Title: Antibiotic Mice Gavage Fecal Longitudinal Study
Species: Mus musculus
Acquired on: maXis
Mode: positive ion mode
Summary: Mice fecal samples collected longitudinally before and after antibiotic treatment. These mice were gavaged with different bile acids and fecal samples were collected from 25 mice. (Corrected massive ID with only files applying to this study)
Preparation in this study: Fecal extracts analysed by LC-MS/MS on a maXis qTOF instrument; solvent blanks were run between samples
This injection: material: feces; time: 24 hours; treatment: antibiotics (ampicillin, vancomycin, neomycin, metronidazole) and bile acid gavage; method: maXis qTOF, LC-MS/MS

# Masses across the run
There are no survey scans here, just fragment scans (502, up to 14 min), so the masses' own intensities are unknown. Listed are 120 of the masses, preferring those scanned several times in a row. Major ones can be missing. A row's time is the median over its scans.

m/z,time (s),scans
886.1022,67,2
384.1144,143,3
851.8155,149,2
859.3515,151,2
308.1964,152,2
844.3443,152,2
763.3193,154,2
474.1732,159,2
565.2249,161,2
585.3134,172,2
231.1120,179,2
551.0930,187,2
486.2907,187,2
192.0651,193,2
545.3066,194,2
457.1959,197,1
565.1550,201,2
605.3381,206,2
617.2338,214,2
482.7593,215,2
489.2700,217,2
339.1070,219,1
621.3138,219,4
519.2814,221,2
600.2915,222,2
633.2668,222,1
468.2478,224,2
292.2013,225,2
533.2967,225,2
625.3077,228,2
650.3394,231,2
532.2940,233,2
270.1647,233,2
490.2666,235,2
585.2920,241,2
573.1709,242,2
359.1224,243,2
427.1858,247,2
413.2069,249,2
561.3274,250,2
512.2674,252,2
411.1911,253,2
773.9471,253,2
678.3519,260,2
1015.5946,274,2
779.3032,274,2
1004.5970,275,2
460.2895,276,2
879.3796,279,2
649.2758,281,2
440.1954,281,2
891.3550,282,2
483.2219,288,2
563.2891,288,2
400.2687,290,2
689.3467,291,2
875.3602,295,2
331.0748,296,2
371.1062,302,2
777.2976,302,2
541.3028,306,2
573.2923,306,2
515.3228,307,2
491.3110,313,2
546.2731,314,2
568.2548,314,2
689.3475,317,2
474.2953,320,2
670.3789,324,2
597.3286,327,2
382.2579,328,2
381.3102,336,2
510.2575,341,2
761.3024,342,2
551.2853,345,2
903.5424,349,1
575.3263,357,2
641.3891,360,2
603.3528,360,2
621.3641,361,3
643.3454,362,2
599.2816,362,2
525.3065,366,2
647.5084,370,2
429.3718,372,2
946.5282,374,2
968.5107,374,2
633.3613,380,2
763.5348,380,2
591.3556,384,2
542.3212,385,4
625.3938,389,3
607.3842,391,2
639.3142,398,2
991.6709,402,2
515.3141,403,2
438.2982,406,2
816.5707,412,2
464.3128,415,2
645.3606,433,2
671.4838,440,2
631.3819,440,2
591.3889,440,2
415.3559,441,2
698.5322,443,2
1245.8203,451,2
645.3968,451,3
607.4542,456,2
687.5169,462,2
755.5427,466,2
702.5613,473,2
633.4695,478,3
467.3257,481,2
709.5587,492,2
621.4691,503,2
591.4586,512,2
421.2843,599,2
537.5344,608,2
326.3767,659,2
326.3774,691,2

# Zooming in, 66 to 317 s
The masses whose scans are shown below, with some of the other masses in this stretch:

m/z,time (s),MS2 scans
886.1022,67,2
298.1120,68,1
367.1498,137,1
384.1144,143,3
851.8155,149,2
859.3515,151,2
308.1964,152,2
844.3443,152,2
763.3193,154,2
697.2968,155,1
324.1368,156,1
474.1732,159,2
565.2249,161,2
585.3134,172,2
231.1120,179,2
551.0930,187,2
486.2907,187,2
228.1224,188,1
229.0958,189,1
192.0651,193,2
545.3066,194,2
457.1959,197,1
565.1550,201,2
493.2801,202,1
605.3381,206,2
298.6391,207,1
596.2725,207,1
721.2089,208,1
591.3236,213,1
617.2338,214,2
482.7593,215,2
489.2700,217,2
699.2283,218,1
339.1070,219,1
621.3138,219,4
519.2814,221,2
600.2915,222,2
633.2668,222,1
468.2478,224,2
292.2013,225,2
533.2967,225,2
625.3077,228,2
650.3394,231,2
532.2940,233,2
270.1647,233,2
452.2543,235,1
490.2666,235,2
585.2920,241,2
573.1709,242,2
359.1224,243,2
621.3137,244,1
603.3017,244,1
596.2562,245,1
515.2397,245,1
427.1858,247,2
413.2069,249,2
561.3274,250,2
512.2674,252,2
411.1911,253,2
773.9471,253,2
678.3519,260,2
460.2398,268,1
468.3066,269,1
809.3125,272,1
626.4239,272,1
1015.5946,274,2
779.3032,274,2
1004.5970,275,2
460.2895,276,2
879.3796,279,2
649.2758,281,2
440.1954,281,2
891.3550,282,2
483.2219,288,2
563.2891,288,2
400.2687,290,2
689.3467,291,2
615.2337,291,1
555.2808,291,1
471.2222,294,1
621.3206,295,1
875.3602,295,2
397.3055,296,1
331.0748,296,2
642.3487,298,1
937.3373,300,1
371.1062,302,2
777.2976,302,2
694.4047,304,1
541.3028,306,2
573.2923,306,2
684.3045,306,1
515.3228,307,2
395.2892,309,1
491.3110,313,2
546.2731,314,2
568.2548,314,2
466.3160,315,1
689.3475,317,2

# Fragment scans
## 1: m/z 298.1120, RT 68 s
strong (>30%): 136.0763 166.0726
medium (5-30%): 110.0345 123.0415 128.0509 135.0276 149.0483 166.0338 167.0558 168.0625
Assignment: Ion formula C11H16N5O5+; adduct and structure open. This scan alone may not settle the call.
Peak formulas, by exact mass:
  110.0345 C4H4N3O+ loss of C7H12N2O4
  136.0763 C8H10NO+ loss of C3H6N4O4
  166.0726 C6H8N5O+ loss of C5H8O4
  167.0558 C6H7N4O2+ loss of C5H9NO3
  168.0625 C3H10N3O5+ loss of C8H6N2

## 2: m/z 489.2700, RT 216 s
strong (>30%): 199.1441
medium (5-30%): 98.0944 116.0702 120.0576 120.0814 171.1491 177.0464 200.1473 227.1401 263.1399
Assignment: Ion formula probably C25H37N4O6+.
Peak formulas, by exact mass:
  116.0702 C5H10NO2+
  120.0814 C8H10N+
  171.1491 C9H19N2O+
  199.1441 C10H19N2O2+
  227.1401 C11H19N2O3+
  263.1399 C14H19N2O3+

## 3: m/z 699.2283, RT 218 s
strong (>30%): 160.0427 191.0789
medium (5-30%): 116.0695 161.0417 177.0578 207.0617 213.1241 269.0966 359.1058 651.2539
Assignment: Ion formula probably C32H39N6O8S2+.
Chance of each structure for C32H38N6O8S2 [M+H]+:
  CC1(C)SC(C(NC(=O)C(N)c2ccccc2)C(=O)NC(C(=O)NC2C(=O)N3C2SC(C)(C)C3C(=O)O)c2ccccc2)NC1C(=O)O: 0.40
  none of these: 0.60
Peak formulas, by exact mass:
  160.0427 C6H10NO2S+
  177.0578 C7H13O3S+
  213.1241 C10H17N2O3+

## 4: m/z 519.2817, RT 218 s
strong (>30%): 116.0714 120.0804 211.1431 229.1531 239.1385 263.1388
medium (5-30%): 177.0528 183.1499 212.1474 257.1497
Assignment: C26H39N4O7+; most likely C26H38N4O7 as [M+H]+. No structure assigned.
Peak formulas, by exact mass:
  116.0714 C5H10NO2+
  120.0804 C8H10N+
  183.1499 C10H19N2O+
  211.1431 C11H19N2O2+
  239.1385 C12H19N2O3+
  257.1497 C12H21N2O4+
  263.1388 C14H19N2O3+

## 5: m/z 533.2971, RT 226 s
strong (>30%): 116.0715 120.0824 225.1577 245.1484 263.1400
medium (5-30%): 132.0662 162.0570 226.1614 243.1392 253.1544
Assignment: Ion formula probably C27H41N4O7+.
Peak formulas, by exact mass:
  116.0715 C5H10NO2+
  132.0662 C5H10NO3+
  243.1392 C16H19O2+
  245.1484 C11H21N2O4+
  253.1544 C13H21N2O3+
  263.1400 C14H19N2O3+

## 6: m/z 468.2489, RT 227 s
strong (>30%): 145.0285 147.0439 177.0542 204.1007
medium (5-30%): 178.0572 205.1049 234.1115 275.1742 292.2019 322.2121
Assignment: Tentatively COc1cc(C=CC(=O)NCCCCN(CCCN)C(=O)C=Cc2ccc(O)cc2)ccc1O or a related isomer (C26H33N3O5, [M+H]+). Class: Cinnamic acids and derivatives.
Chance of each structure for C26H33N3O5 [M+H]+:
  COc1cc(C=CC(=O)NCCCCN(CCCN)C(=O)C=Cc2ccc(O)cc2)ccc1O: 0.12
  COc1cc(C=CC(=O)NCCCCNCCCNC(=O)C=Cc2ccc(O)cc2)ccc1O: 0.11
  COc1cc(C=CC(=O)N(CCCCN)CCCNC(=O)C=Cc2ccc(O)cc2)ccc1O: 0.10
  COc1cc(C=CC(=O)NCCCNCCCCNC(=O)C=Cc2ccc(O)cc2)ccc1O: 0.05
  none of these: 0.62
Peak formulas, by exact mass:
  145.0285 C9H5O2+
  147.0439 C9H7O2+
  177.0542 C10H9O3+
  204.1007 C12H14NO2+
  234.1115 C13H16NO3+
  275.1742 C16H23N2O2+ loss of C10H11NO3
  292.2019 C16H26N3O2+ loss of C10H8O3
  322.2121 C17H28N3O3+ loss of C9H6O2

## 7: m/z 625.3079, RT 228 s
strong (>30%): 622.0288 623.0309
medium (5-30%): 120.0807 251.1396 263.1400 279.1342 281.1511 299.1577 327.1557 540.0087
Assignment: C29H45N4O11+; most likely C29H44N4O11 as [M+H]+. No structure assigned. Some main peaks are unassigned, so the spectrum may be mixed.

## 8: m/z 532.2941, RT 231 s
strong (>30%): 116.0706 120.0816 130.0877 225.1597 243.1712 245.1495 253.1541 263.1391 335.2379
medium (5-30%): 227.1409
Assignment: Ion formula probably C26H46NO8S+.

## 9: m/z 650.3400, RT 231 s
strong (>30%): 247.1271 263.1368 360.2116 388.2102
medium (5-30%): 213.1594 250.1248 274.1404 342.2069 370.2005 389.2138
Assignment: C31H48N5O10+; most likely C31H47N5O10 as [M+H]+. No structure assigned. This scan alone may not settle the call.
Peak formulas, by exact mass:
  213.1594 C11H21N2O2+
  274.1404 C11H20N3O5+
  342.2069 C21H28NO3+
  360.2116 C16H30N3O6+
  370.2005 C22H28NO4+
  389.2138 C14H33N2O10+

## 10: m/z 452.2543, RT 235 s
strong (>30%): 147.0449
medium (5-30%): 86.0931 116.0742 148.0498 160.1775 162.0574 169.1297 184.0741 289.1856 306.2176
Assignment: Ion formula probably C26H34N3O4+.
Peak formulas, by exact mass:
  147.0449 C9H7O2+
  306.2176 C17H28N3O2+ loss of C9H6O2

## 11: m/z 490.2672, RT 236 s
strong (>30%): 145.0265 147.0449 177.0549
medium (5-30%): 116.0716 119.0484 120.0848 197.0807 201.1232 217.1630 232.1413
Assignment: C24H36N5O6+; most likely C24H35N5O6 as [M+H]+. No structure assigned. This scan alone may not settle the call.
Peak formulas, by exact mass:
  116.0716 C5H10NO2+
  119.0484 C8H7O+
  147.0449 C9H7O2+
  177.0549 C10H9O3+
  197.0807 C10H13O4+
  201.1232 C9H17N2O3+
  232.1413 C8H18N5O3+

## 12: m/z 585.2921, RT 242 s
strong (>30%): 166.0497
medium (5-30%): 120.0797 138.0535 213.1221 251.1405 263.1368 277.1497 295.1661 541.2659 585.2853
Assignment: Ion formula probably C30H41N4O8+. This ion alone may not settle the call.
Peak formulas, by exact mass:
  120.0797 C8H10N+
  138.0535 C5H6N4O+•
  166.0497 C8H8NO3+
  213.1221 C10H17N2O3+
  251.1405 C13H19N2O3+
  277.1497 C10H21N4O5+
  295.1661 C15H23N2O4+
  541.2659 C28H37N4O7+ loss of C2H4O
  585.2853 C30H41N4O8+ precursor

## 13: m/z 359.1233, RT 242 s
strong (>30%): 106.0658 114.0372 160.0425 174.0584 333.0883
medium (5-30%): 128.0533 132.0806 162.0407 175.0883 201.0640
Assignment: Low-mass fragments fit 132.0806 C9H10N+, 106.0658 C7H8N+.

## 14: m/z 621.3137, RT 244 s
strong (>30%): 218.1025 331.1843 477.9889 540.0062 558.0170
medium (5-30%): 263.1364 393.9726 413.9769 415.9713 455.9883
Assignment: No confident match or formula.

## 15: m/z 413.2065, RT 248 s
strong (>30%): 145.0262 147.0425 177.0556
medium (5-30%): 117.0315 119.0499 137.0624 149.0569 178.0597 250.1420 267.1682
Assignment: Ion formula C23H29N2O5+; adduct and structure open. This scan alone may not settle the call.

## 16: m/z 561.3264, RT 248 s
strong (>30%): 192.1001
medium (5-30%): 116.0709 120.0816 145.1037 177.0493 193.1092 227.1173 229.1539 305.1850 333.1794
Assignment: C29H45N4O7+; most likely C29H44N4O7 as [M+H]+. No structure assigned. This scan alone may not settle the call.
Peak formulas, by exact mass:
  116.0709 C5H10NO2+
  120.0816 C8H10N+
  193.1092 C9H13N4O+
  227.1173 C14H15N2O+
  229.1539 C11H21N2O3+
  305.1850 C17H25N2O3+
  333.1794 C18H25N2O4+

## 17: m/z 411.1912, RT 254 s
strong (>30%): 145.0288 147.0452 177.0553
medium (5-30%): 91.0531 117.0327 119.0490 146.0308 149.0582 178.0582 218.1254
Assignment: [M+H]+ of C23H26N2O5, probably COc1cc(C=CC(=O)NCCCCNC(=O)C=Cc2ccc(O)cc2)ccc1O.
Chance of each structure for C23H26N2O5 [M+H]+:
  COc1cc(C=CC(=O)NCCCCNC(=O)C=Cc2ccc(O)cc2)ccc1O: 0.70
  Coumaroyl feruloylputrescine, COc1cc(C=CC(=O)N(CCCCN)C(=O)C=Cc2ccc(O)cc2)ccc1O: 0.04
  none of these: 0.26
Peak formulas, by exact mass:
  117.0327 C8H5O+
  119.0490 C8H7O+ from *C=Cc1ccc(O)cc1
  145.0288 C9H5O2+
  177.0553 C10H9O3+ feruloyl acylium

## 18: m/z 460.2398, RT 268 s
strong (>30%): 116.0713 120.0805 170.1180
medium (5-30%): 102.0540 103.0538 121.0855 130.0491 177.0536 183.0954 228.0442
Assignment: Low-mass fragments fit 170.1180 C9H16NO2+, 130.0491 C5H8NO3+, 120.0805 C8H10N+, 116.0713 C5H10NO2+, 103.0538 C8H7+, 102.0540 C4H8NO2+. Possible markers: 120.0805 (phenylalanine immonium).

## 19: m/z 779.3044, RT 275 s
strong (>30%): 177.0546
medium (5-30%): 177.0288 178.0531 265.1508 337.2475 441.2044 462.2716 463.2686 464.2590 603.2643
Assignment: C40H47N2O14+; most likely C40H46N2O14 as [M+H]+. No structure assigned. This scan alone may not settle the call.
Peak formulas, by exact mass:
  177.0288 C8H5N2O3+
  177.0546 C10H9O3+
  337.2475 C19H33N2O3+
  463.2686 C26H39O7+
  464.2590 C32H34NO2+

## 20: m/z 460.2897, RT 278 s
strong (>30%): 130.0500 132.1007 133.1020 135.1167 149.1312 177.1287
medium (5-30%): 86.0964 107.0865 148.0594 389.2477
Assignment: Ion formula probably C23H42NO8+. This scan alone may not settle the call.
Peak formulas, by exact mass:
  86.0964 C5H12N+
  107.0865 C8H11+
  130.0500 C5H8NO3+
  135.1167 C10H15+
  148.0594 C5H10NO4+

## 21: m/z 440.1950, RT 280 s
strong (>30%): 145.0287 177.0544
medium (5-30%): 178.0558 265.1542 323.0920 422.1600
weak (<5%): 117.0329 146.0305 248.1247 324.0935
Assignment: Reads as metal adduct ion.

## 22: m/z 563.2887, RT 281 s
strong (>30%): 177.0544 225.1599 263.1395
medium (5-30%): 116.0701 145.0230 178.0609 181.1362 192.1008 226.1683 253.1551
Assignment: Low-mass fragments fit 116.0701 C5H10NO2+.

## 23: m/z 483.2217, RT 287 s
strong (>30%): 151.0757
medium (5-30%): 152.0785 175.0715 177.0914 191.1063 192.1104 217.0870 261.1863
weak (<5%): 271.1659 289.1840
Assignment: C24H35O10+; most likely C24H34O10 as [M+H]+. No structure assigned.
Peak formulas, by exact mass:
  151.0757 C9H11O2+
  177.0914 C11H13O2+
  191.1063 C12H15O2+
  217.0870 C13H13O3+
  261.1863 C17H25O2+

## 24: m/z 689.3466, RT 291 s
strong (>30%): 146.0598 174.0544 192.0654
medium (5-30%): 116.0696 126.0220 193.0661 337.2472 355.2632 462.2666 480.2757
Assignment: Low-mass fragments fit 116.0696 C5H10NO2+.

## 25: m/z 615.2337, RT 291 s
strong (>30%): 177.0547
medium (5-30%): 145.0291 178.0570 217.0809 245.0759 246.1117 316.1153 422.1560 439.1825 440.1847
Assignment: Ion formula probably C34H35N2O9+.
Peak formulas, by exact mass:
  145.0291 C9H5O2+
  177.0547 C10H9O3+
  217.0809 C8H13N2O5+
  245.0759 C9H13N2O6+
  246.1117 C14H16NO3+
  422.1560 C31H20NO+
  439.1825 C31H23N2O+

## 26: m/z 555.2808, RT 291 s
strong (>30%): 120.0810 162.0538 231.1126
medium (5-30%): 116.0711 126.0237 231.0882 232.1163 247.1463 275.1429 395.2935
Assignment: C29H39N4O7+; most likely C29H38N4O7 as [M+H]+. No structure assigned. This scan alone may not settle the call.
Chance of each structure for C29H38N4O7 [M+H]+:
  CC(C)CC(N)C(=O)NC(C(=O)NC(Cc1ccccc1)C(=O)N1CCCC1C(=O)O)C(O)c1ccc(O)cc1 (in silico): 0.10
  none of these: 0.90
Peak formulas, by exact mass:
  116.0711 C5H10NO2+
  120.0810 C8H10N+
  162.0538 C7H6N4O+•
  231.0882 C11H11N4O2+
  231.1126 C13H15N2O2+
  275.1429 C20H19O+
  395.2935 C27H39O2+ loss of C2N4O5

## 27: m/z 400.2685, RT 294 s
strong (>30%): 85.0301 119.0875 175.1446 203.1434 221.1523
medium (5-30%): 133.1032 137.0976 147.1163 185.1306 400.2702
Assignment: Ion formula probably C21H38NO6+. Some main peaks are unassigned, so the spectrum may be mixed.

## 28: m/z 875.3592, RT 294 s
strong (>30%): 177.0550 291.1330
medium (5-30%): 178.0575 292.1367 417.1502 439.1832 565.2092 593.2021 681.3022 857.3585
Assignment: Ion formula probably C46H55N2O15+.
Peak formulas, by exact mass:
  177.0550 C10H9O3+
  291.1330 C15H19N2O4+
  593.2021 C32H33O11+

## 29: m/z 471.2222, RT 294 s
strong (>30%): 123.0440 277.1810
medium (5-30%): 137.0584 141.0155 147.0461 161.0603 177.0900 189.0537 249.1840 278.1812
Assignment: C23H35O10+; most likely C23H34O10 as [M+H]+. No structure assigned.
Chance of each structure for C23H34O10 [M+H]+:
  CCCCCC(O)CC(=O)CCc1ccc(OC2OC(C(=O)O)C(O)C(O)C2O)c(OC)c1: 0.23
  CCCCCC(O)CC(=O)CCc1ccc(OC)c(OC2OC(C(=O)O)C(O)C(O)C2O)c1 (in silico): 0.03
  none of these: 0.74
Peak formulas, by exact mass:
  123.0440 C7H7O2+
  161.0603 C10H9O2+
  177.0900 C11H13O2+
  189.0537 C11H9O3+
  249.1840 C16H25O2+
  277.1810 C17H25O3+ loss of C6H10O7

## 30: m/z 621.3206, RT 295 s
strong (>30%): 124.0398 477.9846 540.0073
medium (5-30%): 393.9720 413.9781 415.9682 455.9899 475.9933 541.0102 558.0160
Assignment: Ion formula probably C29H45N6O9+. This scan alone may not settle the call. Some main peaks are unassigned, so the spectrum may be mixed.

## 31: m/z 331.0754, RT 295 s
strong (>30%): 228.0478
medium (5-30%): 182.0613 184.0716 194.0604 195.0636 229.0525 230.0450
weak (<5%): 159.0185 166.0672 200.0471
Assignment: Ion formula probably C16H15N2O4S+.
Peak formulas, by exact mass:
  194.0604 C13H8NO+ loss of C3H7NO3S
  228.0478 C13H10NOS+ loss of C3H5NO3
  230.0450 C12H8NO4+ loss of C4H7NS

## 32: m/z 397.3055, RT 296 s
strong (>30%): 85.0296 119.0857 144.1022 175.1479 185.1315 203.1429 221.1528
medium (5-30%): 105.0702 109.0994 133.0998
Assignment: Low-mass fragments fit 144.1022 C7H14NO2+, 119.0857 C9H11+, 105.0702 C8H9+.

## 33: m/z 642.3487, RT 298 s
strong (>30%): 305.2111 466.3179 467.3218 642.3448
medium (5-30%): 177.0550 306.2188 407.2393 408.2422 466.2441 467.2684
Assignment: C32H52NO12+; most likely C32H51NO12 as [M+H]+. No structure assigned.
Chance of each structure for C32H51NO12 [M+H]+:
  C[N+](C)(C)CC(CC(=O)[O-])OC(=O)CCCCCCCCCCCCc1cc(O)cc(OC2OC(C(=O)O)C(O)C(O)C2O)c1 (in silico): 0.16
  none of these: 0.84
Peak formulas, by exact mass:
  177.0550 C10H9O3+
  305.2111 C19H29O3+
  306.2188 C19H30O3+•
  466.2441 C24H36NO8+ loss of C8H16O4
  466.3179 C26H44NO6+ loss of C6H8O6
  642.3448 C32H52NO12+ precursor

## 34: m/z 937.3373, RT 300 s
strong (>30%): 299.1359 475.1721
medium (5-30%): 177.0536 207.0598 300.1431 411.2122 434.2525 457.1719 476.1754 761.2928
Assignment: Tentatively Bilirubin diglucuronide, C=CC1=C(C)C(=Cc2[nH]c(Cc3[nH]c(C=C4NC(=O)C(C)=C4C=C)c(C)c3CCC(=O)OC3OC(C(=O)O)C(O)C(O)C3O)c(CCC(=O)OC3OC(C(=O)O)C(O)C(O)C3O)c2C)NC1=O or a related isomer (C45H52N4O18, [M+H]+).
Chance of each structure for C45H52N4O18 [M+H]+:
  Bilirubin diglucuronide, C=CC1=C(C)C(=Cc2[nH]c(Cc3[nH]c(C=C4NC(=O)C(C)=C4C=C)c(C)c3CCC(=O)OC3OC(C(=O)O)C(O)C(O)C3O)c(CCC(=O)OC3OC(C(=O)O)C(O)C(O)C3O)c2C)NC1=O: 0.40
  none of these: 0.60
Peak formulas, by exact mass:
  177.0536 C10H9O3+
  299.1359 C12H19N4O5+
  300.1431 C14H22NO6+
  434.2525 C24H36NO6+

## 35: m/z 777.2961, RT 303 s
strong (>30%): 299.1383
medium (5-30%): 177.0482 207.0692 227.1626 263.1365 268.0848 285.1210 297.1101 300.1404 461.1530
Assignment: C39H45N4O13+; most likely C39H44N4O13 as [M+H]+. No structure assigned. This scan alone may not settle the call.
Peak formulas, by exact mass:
  207.0692 C14H9NO+•
  297.1101 C16H15N3O3+•
  299.1383 C17H19N2O3+

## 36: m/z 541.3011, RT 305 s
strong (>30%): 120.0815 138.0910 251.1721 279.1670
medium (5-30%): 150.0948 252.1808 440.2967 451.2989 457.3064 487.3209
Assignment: Ion formula probably C29H41N4O6+. This scan alone may not settle the call.
Peak formulas, by exact mass:
  120.0815 C8H10N+
  138.0910 C8H12NO+
  251.1721 C9H23N4O4+
  252.1808 C11H26NO5+
  279.1670 C10H23N4O5+
  457.3064 C27H41N2O4+ loss of C2N2O2

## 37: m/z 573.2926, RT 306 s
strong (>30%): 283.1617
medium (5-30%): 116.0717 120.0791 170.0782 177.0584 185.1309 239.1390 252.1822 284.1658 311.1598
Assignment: Ion formula probably C29H41N4O8+. This scan alone may not settle the call.
Peak formulas, by exact mass:
  239.1390 C12H19N2O3+
  283.1617 C9H23N4O6+
  311.1598 C15H23N2O5+

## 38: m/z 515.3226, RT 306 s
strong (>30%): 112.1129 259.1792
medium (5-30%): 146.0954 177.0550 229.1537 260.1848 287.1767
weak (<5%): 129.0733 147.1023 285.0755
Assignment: C28H43N4O5+; most likely C28H42N4O5 as [M+H]+. No structure assigned.
Peak formulas, by exact mass:
  112.1129 C7H14N+
  147.1023 C7H15O3+
  177.0550 C10H9O3+
  229.1537 C11H21N2O3+
  259.1792 C16H23N2O+
  285.0755 C16H13O5+
  287.1767 C17H23N2O2+

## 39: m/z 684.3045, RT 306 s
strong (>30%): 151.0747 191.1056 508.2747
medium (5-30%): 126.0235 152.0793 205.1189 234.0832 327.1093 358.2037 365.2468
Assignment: Ion formula probably C33H50NO12S+.
Chance of each structure for C33H49NO12S [M+H]+:
  CC(=CCCC1(C)CCc2cc(OC3OC(C(=O)O)C(O)C(O)C3O)c(C)c(C)c2O1)CCC=C(C)CCC(=O)NCCS(=O)(=O)O (in silico): 0.12
  none of these: 0.88
Peak formulas, by exact mass:
  151.0747 C9H11O2+
  191.1056 C12H15O2+
  358.2037 C18H32NO4S+
  365.2468 C25H33O2+

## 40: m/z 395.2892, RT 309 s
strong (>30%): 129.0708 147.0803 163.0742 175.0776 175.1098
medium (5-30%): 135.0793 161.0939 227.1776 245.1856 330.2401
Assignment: Low-mass fragments fit 129.0708 C10H9+.

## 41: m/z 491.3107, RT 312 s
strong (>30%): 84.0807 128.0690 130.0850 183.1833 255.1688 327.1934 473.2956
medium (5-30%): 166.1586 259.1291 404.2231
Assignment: Ion formula probably C27H43N2O6+. This scan alone may not settle the call.
Chance of each structure for C27H42N2O6 [M+H]+:
  CC12CCC(=O)C=C1CCC1C2C(O)CC2(C)C1CCC2(O)C(=O)COC(=O)C(N)CCCCN: 0.15
  none of these: 0.85
Peak formulas, by exact mass:
  84.0807 C5H10N+
  166.1586 C11H20N+
  255.1688 C13H23N2O3+
  259.1291 C11H19N2O5+

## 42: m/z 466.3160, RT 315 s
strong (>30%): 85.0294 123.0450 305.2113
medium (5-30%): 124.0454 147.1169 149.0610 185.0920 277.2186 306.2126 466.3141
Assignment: Ion formula probably C26H44NO6+.
Peak formulas, by exact mass:
  85.0294 C4H5O2+
  123.0450 C7H7O2+
  147.1169 C11H15+
  305.2113 C19H29O3+ loss of C7H15NO3
  466.3141 C26H44NO6+ precursor

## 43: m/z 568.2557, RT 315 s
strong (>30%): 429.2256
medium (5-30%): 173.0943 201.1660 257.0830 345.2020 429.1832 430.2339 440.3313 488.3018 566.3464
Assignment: C26H43NNaO9S+; most likely C26H43NO9S as [M+Na]+. No structure assigned. This ion alone may not settle the call.
Peak formulas, by exact mass:
  173.0943 C10H14NaO+
  201.1660 C12H25S+
  345.2020 C19H30NaO4+
  429.1832 C20H31NO7S+•

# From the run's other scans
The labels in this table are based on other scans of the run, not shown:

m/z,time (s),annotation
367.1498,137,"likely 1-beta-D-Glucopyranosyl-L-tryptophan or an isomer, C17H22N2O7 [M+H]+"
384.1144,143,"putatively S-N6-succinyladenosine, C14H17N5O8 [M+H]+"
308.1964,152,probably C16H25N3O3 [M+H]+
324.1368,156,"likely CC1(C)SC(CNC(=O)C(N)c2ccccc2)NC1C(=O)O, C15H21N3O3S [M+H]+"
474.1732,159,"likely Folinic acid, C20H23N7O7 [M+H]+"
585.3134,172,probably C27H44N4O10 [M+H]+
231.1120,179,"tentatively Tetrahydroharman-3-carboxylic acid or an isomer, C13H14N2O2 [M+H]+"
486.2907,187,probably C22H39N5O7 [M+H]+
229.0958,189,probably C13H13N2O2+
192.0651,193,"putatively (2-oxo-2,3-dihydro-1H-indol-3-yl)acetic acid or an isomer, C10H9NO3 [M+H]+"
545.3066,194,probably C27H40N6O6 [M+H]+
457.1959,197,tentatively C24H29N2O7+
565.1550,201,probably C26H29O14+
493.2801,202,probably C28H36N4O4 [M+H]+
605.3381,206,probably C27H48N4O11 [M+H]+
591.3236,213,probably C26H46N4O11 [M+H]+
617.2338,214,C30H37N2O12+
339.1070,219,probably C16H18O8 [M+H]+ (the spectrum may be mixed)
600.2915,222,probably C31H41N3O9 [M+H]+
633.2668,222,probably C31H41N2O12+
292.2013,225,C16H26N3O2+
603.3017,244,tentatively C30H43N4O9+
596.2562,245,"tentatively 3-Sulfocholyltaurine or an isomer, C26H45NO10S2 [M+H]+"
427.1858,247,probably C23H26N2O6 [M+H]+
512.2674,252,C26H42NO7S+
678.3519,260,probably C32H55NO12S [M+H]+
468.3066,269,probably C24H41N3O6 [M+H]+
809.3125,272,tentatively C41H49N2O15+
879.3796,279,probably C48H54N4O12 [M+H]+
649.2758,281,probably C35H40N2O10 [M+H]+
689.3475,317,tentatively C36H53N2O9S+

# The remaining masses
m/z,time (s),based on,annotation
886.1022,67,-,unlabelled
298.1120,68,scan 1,probably C11H16N5O5+
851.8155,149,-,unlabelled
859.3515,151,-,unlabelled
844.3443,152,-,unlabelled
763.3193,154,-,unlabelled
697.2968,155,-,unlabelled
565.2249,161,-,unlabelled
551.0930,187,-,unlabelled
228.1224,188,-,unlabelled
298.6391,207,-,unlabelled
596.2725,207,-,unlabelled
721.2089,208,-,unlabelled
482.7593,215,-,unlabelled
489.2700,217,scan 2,tentatively C25H37N4O6+
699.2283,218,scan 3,tentatively C32H39N6O8S2+
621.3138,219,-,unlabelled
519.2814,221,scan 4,probably C26H38N4O7 [M+H]+
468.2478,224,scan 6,"tentatively COc1cc(C=CC(=O)NCCCCN(CCCN)C(=O)C=Cc2ccc(O)cc2)ccc1O or an isomer, C26H33N3O5 [M+H]+"
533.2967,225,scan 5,tentatively C27H41N4O7+
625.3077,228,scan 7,probably C29H44N4O11 [M+H]+ (the spectrum may be mixed)
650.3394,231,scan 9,probably C31H47N5O10 [M+H]+
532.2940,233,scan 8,tentatively C26H46NO8S+
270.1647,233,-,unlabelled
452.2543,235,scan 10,tentatively C26H34N3O4+
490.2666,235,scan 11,probably C24H35N5O6 [M+H]+
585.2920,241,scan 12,tentatively C30H41N4O8+
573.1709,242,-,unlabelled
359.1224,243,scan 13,unlabelled
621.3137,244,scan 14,unlabelled
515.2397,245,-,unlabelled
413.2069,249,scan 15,probably C23H29N2O5+
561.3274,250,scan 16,probably C29H44N4O7 [M+H]+
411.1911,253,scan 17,"likely COc1cc(C=CC(=O)NCCCCNC(=O)C=Cc2ccc(O)cc2)ccc1O, C23H26N2O5 [M+H]+"
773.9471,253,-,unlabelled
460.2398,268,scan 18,unlabelled
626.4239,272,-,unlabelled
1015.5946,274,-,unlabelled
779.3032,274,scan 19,probably C40H46N2O14 [M+H]+
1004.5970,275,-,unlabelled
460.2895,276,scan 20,tentatively C23H42NO8+
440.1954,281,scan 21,probably a metal adduct ion
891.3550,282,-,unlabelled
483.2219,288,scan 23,probably C24H34O10 [M+H]+
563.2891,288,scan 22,unlabelled
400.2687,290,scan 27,tentatively C21H38NO6+ (the spectrum may be mixed)
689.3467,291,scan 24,unlabelled
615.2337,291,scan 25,tentatively C34H35N2O9+
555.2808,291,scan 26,probably C29H38N4O7 [M+H]+
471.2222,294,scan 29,probably C23H34O10 [M+H]+
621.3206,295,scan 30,tentatively C29H45N6O9+ (the spectrum may be mixed)
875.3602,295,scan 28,tentatively C46H55N2O15+
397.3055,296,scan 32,unlabelled
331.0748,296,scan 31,tentatively C16H15N2O4S+
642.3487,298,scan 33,probably C32H51NO12 [M+H]+
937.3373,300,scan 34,"tentatively Bilirubin diglucuronide or an isomer, C45H52N4O18 [M+H]+"
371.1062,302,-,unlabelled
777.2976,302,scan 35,probably C39H44N4O13 [M+H]+
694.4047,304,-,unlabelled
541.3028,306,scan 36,tentatively C29H41N4O6+
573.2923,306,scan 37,tentatively C29H41N4O8+
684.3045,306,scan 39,tentatively C33H50NO12S+
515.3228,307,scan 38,probably C28H42N4O5 [M+H]+
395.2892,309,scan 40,unlabelled
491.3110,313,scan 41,tentatively C27H43N2O6+
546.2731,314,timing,probably [M+H]+ of the molecule that gives 568.2548 (C26H43NO9S)
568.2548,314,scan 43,probably C26H43NO9S [M+Na]+
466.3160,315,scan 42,tentatively C26H44NO6+

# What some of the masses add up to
- At 314 s, 2 masses probably come from one molecule, C26H43NO9S: 568.2548 [M+Na]+ and 546.2731 [M+H]+.